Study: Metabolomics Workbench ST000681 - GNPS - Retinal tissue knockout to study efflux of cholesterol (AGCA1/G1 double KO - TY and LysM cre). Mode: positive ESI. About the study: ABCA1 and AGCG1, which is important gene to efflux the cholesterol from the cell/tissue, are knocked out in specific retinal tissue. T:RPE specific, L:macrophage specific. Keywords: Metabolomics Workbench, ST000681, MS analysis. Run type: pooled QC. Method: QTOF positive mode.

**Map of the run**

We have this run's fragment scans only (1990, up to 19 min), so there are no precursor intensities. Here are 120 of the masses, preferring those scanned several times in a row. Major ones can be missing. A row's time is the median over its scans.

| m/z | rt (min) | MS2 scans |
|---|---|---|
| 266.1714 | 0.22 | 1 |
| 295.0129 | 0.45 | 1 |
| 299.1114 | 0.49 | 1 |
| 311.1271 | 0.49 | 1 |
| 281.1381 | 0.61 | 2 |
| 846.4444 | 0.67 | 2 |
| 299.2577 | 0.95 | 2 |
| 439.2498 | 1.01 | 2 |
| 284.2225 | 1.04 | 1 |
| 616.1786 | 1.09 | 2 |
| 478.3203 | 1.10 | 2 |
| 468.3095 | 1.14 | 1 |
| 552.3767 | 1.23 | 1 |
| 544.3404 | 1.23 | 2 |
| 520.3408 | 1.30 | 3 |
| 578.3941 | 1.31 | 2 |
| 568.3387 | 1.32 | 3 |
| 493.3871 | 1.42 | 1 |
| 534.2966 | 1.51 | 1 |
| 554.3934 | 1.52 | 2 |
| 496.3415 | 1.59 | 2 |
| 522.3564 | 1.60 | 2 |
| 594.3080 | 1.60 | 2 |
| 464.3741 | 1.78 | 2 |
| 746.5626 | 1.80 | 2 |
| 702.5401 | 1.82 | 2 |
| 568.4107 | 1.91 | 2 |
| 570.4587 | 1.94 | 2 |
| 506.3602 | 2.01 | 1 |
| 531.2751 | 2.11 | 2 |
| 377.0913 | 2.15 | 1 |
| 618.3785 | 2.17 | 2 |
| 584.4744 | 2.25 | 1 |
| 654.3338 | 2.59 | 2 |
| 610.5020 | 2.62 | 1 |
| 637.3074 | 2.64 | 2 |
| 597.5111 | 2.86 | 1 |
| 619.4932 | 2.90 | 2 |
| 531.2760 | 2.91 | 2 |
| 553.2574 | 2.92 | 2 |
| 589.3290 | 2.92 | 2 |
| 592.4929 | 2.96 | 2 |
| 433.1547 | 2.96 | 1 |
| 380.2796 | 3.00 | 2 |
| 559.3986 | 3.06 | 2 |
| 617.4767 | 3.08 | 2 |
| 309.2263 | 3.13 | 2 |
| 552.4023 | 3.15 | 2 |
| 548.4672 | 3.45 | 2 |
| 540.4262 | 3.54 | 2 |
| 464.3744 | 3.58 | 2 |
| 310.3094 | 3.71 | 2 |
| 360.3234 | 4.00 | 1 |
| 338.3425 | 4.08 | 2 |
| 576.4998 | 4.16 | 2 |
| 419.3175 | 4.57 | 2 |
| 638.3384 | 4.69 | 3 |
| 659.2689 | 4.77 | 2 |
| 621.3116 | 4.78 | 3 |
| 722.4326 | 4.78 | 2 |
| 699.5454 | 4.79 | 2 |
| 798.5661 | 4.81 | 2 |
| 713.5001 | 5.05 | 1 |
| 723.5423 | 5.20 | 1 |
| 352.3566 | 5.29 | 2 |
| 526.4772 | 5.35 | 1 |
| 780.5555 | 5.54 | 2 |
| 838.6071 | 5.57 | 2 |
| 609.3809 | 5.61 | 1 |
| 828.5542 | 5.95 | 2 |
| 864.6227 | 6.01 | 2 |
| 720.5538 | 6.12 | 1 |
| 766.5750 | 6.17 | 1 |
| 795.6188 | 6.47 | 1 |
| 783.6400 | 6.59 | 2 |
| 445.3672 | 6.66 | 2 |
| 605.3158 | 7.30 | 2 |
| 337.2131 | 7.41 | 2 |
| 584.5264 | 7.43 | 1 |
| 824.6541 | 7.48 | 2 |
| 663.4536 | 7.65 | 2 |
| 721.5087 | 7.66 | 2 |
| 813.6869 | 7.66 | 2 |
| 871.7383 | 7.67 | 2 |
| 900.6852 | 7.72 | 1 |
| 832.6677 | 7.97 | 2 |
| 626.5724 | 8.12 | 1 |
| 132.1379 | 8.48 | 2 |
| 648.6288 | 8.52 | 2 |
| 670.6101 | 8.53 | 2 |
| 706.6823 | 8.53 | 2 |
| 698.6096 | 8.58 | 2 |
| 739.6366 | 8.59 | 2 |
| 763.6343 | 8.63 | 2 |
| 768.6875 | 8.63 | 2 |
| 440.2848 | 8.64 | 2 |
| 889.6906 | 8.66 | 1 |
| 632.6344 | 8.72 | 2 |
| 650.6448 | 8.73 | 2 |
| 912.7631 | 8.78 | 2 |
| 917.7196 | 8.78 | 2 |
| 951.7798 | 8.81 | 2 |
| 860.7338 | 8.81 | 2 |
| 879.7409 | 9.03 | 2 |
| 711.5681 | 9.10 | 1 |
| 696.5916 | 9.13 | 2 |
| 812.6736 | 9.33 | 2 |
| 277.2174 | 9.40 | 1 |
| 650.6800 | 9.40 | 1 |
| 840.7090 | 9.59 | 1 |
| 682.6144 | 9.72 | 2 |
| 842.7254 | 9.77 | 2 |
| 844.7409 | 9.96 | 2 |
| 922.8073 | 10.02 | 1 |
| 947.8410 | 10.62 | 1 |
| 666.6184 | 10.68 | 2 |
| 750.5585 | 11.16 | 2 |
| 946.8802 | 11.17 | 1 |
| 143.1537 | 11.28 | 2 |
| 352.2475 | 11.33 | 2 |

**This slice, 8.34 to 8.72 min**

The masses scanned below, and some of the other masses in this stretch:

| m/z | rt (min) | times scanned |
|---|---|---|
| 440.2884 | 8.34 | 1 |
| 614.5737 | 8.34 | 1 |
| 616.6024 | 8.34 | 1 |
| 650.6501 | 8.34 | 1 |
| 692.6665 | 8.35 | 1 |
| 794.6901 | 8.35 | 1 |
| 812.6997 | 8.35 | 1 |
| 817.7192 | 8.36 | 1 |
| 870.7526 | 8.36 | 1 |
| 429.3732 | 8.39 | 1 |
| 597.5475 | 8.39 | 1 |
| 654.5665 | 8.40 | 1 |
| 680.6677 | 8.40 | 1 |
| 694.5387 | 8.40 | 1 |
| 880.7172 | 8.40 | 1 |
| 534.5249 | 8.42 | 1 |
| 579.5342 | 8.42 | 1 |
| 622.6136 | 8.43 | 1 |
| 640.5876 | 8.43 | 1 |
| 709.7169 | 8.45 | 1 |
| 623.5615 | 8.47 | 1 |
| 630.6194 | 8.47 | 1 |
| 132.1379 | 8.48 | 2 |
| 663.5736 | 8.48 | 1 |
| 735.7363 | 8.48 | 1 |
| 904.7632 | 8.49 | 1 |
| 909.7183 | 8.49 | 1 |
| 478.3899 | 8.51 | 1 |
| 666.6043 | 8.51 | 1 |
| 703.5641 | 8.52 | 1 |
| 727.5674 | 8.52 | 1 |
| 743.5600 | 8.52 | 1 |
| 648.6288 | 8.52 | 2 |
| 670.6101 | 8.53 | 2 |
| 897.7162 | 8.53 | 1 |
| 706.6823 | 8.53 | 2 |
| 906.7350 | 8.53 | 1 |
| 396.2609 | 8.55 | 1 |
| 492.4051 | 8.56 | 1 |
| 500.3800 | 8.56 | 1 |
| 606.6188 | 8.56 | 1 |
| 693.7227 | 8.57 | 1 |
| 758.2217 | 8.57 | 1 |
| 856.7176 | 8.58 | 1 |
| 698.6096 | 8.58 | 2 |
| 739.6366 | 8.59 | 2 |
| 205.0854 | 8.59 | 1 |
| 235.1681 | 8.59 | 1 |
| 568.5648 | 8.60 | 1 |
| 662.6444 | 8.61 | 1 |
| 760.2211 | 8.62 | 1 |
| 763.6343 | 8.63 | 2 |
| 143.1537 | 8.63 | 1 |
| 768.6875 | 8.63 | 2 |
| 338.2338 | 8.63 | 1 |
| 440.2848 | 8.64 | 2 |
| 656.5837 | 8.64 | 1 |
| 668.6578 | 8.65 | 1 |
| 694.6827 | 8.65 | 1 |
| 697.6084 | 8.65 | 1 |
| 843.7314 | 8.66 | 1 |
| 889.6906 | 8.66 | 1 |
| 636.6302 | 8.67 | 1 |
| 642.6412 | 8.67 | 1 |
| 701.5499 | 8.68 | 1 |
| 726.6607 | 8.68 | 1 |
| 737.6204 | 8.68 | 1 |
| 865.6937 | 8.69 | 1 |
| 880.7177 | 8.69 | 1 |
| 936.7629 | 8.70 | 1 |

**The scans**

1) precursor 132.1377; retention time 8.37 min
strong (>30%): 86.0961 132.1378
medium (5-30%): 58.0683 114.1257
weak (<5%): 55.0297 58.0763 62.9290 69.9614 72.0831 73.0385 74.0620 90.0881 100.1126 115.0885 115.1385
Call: Tentative composition C7H18NO+. (p = 0.89). Likely class: Organonitrogen compounds. A better scan would help confirm this.
Assigned peaks:
  86.0961 C5H12N+ (loss of C2H6O)
  132.1378 C7H18NO+ precursor
Structure candidates for C7H17NO [M+H]+, most likely first:
  N-methyl-N-propylpropan-1-amine oxide, CCC[N+](C)([O-])CCC (in silico): 11%
  other: 89%

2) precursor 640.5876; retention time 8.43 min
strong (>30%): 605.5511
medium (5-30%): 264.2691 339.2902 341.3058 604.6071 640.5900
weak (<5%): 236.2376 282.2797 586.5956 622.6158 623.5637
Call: Fragments are those of a diacylglycerol. Mass fits DG 18:0_18:1, C39H74O5, as [M+NH4]+.
Assigned peaks:
  264.2691 C18H34N+
  339.2902 C21H39O3+
  341.3058 C21H41O3+
  605.5511 C39H73O4+ (loss of H2O + NH3)
  623.5637 C39H75O5+ (loss of NH3)
  640.5900 C39H78NO5+ precursor

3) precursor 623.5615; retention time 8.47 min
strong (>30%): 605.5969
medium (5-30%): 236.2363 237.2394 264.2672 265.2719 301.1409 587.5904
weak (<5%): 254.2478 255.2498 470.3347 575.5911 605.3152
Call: Appears at about the same time as scan 2, and the two masses fit one molecule, C39H74O5, as [M+NH4]+ there and [M+H]+ here. That would make the ion C39H75O5+.

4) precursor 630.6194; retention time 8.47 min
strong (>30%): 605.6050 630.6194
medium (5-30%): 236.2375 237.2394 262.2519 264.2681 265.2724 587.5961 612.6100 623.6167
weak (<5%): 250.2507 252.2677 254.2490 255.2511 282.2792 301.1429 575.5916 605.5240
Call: Tentative composition C42H80NO2+. A better scan would help confirm this.

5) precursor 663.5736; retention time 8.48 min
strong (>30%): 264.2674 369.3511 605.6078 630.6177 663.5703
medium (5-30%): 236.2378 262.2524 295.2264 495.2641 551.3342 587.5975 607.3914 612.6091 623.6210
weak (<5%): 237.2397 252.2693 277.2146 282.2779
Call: The ion is C45H75O3+. Some main peaks are unassigned, so the spectrum may be mixed.

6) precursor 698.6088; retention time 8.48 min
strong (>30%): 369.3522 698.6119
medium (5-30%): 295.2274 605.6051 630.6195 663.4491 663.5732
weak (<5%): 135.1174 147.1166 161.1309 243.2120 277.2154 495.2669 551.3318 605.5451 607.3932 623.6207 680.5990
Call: Likely formula C45H76O4 ([M+NH4]+, ion C45H80NO4+). (p = 0.96). Likely class: Steroids and steroid derivatives.
Assigned peaks:
  295.2274 C18H31O3+
  369.3522 C27H45+
  663.5732 C45H75O3+ (loss of H2O + NH3)
  698.6119 C45H80NO4+ precursor

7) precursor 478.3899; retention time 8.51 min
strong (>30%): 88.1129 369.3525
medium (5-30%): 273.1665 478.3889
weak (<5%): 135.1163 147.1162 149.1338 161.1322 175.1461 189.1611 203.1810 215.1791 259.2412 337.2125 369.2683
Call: Tentative composition C29H52NO4+. (p = 0.81). Likely class: Steroids and steroid derivatives.
Assigned peaks:
  88.1129 C5H14N+
  369.3525 C27H45+
  478.3889 C29H52NO4+ precursor

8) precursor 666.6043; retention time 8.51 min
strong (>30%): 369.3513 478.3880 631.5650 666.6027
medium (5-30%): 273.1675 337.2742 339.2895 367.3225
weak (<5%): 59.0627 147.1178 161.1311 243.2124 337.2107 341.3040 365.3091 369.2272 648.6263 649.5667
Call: Tentative composition C41H80NO5+.
Assigned peaks:
  273.1675 C14H25O5+
  337.2742 C21H37O3+
  339.2895 C21H39O3+
  631.5650 C41H75O4+ (loss of H2O + NH3)
  666.6027 C41H80NO5+ precursor

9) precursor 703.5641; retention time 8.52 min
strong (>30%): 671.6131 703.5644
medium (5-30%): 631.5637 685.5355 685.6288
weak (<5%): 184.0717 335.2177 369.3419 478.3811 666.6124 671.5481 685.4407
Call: Comes out with scan 6, and together they fit one molecule, C45H76O4, as [M+NH4]+ there and [M+Na]+ here. That would make the ion C45H76NaO4+.

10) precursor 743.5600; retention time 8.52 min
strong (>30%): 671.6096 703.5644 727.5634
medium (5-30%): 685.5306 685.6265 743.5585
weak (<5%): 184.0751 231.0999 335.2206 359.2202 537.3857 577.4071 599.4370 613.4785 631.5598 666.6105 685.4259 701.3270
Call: Tentative composition C42H80O8P+. This ion alone may not settle the call.

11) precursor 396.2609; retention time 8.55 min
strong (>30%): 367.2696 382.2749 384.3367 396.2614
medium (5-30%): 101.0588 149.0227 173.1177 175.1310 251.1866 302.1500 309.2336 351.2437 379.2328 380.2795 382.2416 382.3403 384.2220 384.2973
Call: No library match. No confident formula. Precursor loses NH3 to 379.2328. Low-mass fragments fit 173.1177 C9H17O3+.

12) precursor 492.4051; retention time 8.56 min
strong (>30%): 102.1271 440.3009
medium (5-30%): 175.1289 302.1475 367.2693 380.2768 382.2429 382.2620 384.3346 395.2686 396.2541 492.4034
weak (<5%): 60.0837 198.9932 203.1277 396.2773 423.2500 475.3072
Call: Tentative composition C30H54NO4+. (p = 0.55).
Assigned peaks:
  203.1277 C10H19O4+
  367.2693 C21H37NO4+•
  380.2768 C22H38NO4+
  492.4034 C30H54NO4+ precursor

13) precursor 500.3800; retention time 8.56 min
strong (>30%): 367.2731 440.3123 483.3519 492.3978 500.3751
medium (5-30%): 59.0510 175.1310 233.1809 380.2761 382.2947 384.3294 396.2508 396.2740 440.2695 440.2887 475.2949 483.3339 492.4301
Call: Tentative composition C24H54NO9+. This spectrum alone may not be enough to confirm it.

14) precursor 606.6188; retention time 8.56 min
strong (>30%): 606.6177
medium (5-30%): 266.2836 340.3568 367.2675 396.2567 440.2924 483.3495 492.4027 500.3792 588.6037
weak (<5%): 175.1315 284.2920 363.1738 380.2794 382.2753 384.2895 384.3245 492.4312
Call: The ion is C40H80NO2+.

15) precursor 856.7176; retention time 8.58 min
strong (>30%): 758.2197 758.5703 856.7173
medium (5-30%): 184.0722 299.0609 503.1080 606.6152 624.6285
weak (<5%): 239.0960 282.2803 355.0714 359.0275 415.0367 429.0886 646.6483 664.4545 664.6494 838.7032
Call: Lipid: PC O-42:2 (C50H98NO7P, [M+H]+).
Assigned peaks:
  184.0722 C5H15NO4P+
  606.6152 C40H80NO2+
  624.6285 C40H82NO3+
  646.6483 C43H84NO2+
  838.7032 C50H97NO6P+ (loss of H2O)
  856.7173 C50H99NO7P+ precursor

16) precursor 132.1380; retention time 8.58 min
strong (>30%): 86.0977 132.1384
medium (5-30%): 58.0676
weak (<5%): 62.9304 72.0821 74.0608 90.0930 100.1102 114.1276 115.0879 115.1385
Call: The ion is C7H18NO+. A better scan would help confirm this.

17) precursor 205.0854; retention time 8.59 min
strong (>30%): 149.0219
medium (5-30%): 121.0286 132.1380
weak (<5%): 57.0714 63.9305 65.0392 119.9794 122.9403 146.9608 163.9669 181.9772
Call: The ion is C12H13O3+. A better scan would help confirm this.

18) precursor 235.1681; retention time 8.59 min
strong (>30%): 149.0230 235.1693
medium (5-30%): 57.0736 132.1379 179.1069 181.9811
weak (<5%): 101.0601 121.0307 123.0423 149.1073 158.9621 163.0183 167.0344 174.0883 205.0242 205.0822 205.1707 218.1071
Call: Likely formula C15H22O2 ([M+H]+, ion C15H23O2+). Some main peaks are unassigned, so the spectrum may be mixed.

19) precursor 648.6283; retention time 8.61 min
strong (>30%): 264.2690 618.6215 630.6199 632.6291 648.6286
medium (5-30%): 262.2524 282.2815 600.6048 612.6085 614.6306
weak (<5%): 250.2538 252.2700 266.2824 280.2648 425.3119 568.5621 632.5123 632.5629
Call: The ion is C42H82NO3+. (p = 1.00). Likely class: Sphingolipids.
Assigned peaks:
  262.2524 C18H32N+
  264.2690 C18H34N+
  266.2824 C18H36N+
  280.2648 C18H34NO+
  568.5621 C36H74NO3+ (loss of C6H8)
  600.6048 C41H78NO+ (loss of CH4O2)
  612.6085 C42H78NO+ (loss of 2 H2O)
  630.6199 C42H80NO2+ (loss of H2O)
  648.6286 C42H82NO3+ precursor

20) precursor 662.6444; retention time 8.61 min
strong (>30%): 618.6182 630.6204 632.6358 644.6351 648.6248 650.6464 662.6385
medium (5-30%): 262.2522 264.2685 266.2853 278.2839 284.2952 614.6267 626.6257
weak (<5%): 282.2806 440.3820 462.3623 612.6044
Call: Likely formula C43H83NO3 ([M+H]+, ion C43H84NO3+). (p = 0.83). Likely class: Sphingolipids.
Assigned peaks:
  262.2522 C18H32N+
  264.2685 C18H34N+
  266.2853 C18H36N+
  278.2839 C19H36N+
  284.2952 C18H38NO+
  618.6182 C41H80NO2+ (loss of C2H4O)
  626.6257 C43H80NO+ (loss of 2 H2O)
  630.6204 C42H80NO2+ (loss of CH4O)
  632.6358 C42H82NO2+ (loss of CH2O)
  644.6351 C43H82NO2+ (loss of H2O)
  648.6248 C42H82NO3+ (loss of CH2)
  662.6385 C43H84NO3+ precursor

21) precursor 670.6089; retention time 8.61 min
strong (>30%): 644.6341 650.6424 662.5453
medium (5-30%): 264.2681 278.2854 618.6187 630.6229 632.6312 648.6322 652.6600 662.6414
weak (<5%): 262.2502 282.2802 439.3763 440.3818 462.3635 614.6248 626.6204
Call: The ion is C42H81NNaO3+. This ion alone may not settle the call. Some main peaks are unassigned, so the spectrum may be mixed.

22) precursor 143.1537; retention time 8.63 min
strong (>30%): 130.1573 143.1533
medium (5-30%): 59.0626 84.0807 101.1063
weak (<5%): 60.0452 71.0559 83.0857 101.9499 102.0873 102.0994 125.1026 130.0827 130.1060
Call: Tentative composition C8H19N2+. A better scan would help confirm this.

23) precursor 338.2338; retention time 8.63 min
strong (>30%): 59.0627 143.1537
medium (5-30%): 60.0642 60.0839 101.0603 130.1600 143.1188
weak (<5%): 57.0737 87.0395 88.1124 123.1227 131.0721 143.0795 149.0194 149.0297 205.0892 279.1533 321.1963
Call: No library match. No confident formula. Low-mass fragments fit 143.1537 C8H19N2+, 101.0603 C5H9O2+.

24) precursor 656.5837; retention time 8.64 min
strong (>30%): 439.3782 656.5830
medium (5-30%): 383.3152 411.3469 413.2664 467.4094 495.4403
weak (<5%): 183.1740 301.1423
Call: [M+NH4]+ of TG 36:0, C39H74O6 (rule-based lipid annotation).
Assigned peaks:
  383.3152 C23H43O4+
  411.3469 C25H47O4+
  439.3782 C27H51O4+
  467.4094 C29H55O4+
  495.4403 C31H59O4+
  656.5830 C39H78NO6+ precursor

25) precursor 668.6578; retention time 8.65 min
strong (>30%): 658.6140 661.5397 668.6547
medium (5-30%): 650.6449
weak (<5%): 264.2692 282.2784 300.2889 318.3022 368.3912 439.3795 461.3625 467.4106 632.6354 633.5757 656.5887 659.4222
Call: The ion is C42H86NO4+. Some main peaks are unassigned, so the spectrum may be mixed.

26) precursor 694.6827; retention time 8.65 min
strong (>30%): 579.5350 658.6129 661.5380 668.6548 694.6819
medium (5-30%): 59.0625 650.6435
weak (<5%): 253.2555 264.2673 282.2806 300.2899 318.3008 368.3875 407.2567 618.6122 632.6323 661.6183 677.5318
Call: Likely inorganic or metal-containing ion. (p = 0.80)

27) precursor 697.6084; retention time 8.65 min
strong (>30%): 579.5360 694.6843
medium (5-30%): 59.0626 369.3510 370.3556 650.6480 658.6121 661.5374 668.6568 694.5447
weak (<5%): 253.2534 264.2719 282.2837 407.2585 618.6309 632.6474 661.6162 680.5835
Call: Likely inorganic or metal-containing ion. (p = 0.80)

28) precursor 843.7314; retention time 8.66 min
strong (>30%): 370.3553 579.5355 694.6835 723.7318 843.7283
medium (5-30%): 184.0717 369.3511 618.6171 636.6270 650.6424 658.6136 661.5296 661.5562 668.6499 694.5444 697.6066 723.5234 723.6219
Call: A weak lead: SM 44:1;O2, C49H99N2O6P, [M+H]+. (p = 0.57).
Assigned peaks:
  369.3511 C27H45+
  618.6171 C41H80NO2+
  636.6270 C41H82NO3+
  650.6424 C42H84NO3+
  661.5296 C36H74N2O6P+
  661.5562 C38H78O6P+
  694.6835 C48H88NO+
  723.7318 C46H95N2O3+
  843.7283 C49H100N2O6P+ precursor

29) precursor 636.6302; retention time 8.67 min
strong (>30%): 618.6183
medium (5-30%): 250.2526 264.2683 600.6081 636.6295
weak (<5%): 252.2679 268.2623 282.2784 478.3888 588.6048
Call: A weak lead: Cer 41:1;O2, C41H81NO3, [M+H]+. (p = 0.55).
Assigned peaks:
  250.2526 C17H32N+
  264.2683 C18H34N+
  282.2784 C18H36NO+
  600.6081 C41H78NO+ (loss of 2 H2O)
  618.6183 C41H80NO2+ (loss of H2O)
  636.6295 C41H82NO3+ precursor

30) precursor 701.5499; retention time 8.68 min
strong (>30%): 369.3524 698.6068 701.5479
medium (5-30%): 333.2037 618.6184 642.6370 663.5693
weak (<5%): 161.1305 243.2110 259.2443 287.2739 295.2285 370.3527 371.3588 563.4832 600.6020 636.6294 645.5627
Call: Tentative composition C45H74NaO4+. This ion alone may not settle the call. (p = 0.51).
Assigned peaks:
  369.3524 C27H45+
  701.5479 C45H74NaO4+ precursor

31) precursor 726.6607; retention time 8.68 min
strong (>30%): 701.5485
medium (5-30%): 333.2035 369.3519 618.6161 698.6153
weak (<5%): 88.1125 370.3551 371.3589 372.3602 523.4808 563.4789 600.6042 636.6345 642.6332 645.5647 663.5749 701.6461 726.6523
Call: Tentative composition C44H88NO6+. Some main peaks are unassigned, so the spectrum may be mixed.

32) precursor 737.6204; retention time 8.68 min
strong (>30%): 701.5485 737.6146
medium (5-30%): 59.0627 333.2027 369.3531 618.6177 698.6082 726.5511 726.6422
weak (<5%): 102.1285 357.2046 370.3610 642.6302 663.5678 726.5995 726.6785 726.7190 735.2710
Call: The ion is C47H81N2O4+. This ion alone may not settle the call.

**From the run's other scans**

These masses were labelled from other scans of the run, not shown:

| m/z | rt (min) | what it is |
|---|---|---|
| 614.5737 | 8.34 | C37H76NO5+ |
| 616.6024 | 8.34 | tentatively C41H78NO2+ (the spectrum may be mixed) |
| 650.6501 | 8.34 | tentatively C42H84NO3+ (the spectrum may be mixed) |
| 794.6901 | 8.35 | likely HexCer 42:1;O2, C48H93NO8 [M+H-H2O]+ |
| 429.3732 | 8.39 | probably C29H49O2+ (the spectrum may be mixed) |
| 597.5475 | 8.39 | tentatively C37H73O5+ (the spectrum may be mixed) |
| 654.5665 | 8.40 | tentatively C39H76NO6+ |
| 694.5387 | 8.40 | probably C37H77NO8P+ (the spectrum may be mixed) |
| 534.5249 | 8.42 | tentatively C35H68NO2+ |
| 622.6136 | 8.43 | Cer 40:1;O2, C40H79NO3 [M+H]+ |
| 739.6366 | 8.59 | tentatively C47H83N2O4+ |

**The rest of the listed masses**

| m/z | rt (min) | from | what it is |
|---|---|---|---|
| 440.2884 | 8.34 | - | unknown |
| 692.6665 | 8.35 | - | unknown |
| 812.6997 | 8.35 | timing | probably [M+H]+ of the molecule that gives 794.6901 (likely HexCer 42:1;O2) |
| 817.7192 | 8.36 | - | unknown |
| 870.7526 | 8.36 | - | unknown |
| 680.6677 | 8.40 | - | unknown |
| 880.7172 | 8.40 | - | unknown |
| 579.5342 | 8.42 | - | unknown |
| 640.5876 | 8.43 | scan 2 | DG 18:0_18:1, C39H74O5 [M+NH4]+ |
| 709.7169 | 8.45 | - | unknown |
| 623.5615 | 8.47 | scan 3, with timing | probably [M+H]+ of the molecule that gives 640.5876 (DG 18:0_18:1) |
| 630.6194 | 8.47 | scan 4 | tentatively C42H80NO2+ |
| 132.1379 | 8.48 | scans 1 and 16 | tentatively C7H18NO+ |
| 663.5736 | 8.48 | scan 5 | probably C45H75O3+ (the spectrum may be mixed) |
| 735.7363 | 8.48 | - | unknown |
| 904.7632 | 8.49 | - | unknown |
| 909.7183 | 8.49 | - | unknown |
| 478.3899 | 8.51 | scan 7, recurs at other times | tentatively C29H52NO4+ (perhaps background, or a peak's tail) |
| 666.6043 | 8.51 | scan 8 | tentatively C41H80NO5+ |
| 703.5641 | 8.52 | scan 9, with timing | probably [M+Na]+ of the molecule that gives 698.6096 (C45H76O4) |
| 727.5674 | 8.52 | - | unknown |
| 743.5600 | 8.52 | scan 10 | tentatively C42H80O8P+ |
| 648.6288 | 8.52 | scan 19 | C42H82NO3+ |
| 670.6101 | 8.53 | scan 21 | probably C42H81NNaO3+ (the spectrum may be mixed) |
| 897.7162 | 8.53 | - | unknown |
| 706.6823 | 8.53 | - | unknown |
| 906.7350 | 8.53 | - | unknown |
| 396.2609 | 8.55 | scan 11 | unknown |
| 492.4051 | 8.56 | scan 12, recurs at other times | tentatively C30H54NO4+ (perhaps background, or a peak's tail) |
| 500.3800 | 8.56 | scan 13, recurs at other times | tentatively C24H54NO9+ (perhaps background, or a peak's tail) |
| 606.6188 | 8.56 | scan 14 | probably C40H80NO2+ |
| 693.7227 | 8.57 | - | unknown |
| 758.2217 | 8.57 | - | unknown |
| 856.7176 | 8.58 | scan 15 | PC O-42:2, C50H98NO7P [M+H]+ |
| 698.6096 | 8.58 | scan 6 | probably C45H76O4 [M+NH4]+ |
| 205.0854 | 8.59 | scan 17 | probably C12H13O3+ |
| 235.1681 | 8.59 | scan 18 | probably C15H22O2 [M+H]+ (the spectrum may be mixed) |
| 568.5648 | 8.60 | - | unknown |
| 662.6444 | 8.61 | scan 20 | probably C43H83NO3 [M+H]+ |
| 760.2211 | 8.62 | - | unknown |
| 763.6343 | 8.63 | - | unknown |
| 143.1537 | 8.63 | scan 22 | tentatively C8H19N2+ |
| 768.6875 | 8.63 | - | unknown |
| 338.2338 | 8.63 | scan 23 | unknown |
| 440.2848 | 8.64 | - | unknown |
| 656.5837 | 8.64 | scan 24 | TG 36:0, C39H74O6 [M+NH4]+ |
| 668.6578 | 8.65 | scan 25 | probably C42H86NO4+ (the spectrum may be mixed) |
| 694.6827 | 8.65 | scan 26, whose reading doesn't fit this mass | unknown |
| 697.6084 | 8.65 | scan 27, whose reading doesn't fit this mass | unknown |
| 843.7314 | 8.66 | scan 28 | tentatively SM 44:1;O2, C49H99N2O6P [M+H]+ |
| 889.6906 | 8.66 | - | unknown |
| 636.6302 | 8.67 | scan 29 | tentatively Cer 41:1;O2, C41H81NO3 [M+H]+ |
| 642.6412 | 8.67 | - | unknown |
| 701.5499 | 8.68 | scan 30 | tentatively C45H74NaO4+ |
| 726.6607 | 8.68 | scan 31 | tentatively C44H88NO6+ (the spectrum may be mixed) |
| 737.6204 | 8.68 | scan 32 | probably C47H81N2O4+ |
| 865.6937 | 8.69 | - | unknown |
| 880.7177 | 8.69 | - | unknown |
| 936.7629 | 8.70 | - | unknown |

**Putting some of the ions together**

- At 8.35 min, 2 masses probably come from one molecule, likely HexCer 42:1;O2 (C48H93NO8): 794.6901 [M+H-H2O]+ and 812.6997 [M+H]+.
- At 8.43 min, 2 masses probably come from one molecule, DG 18:0_18:1 (C39H74O5): 640.5876 [M+NH4]+ and 623.5615 [M+H]+.
- At 8.58 min, 2 masses probably come from one molecule, C45H76O4: 698.6096 [M+NH4]+ and 703.5641 [M+Na]+.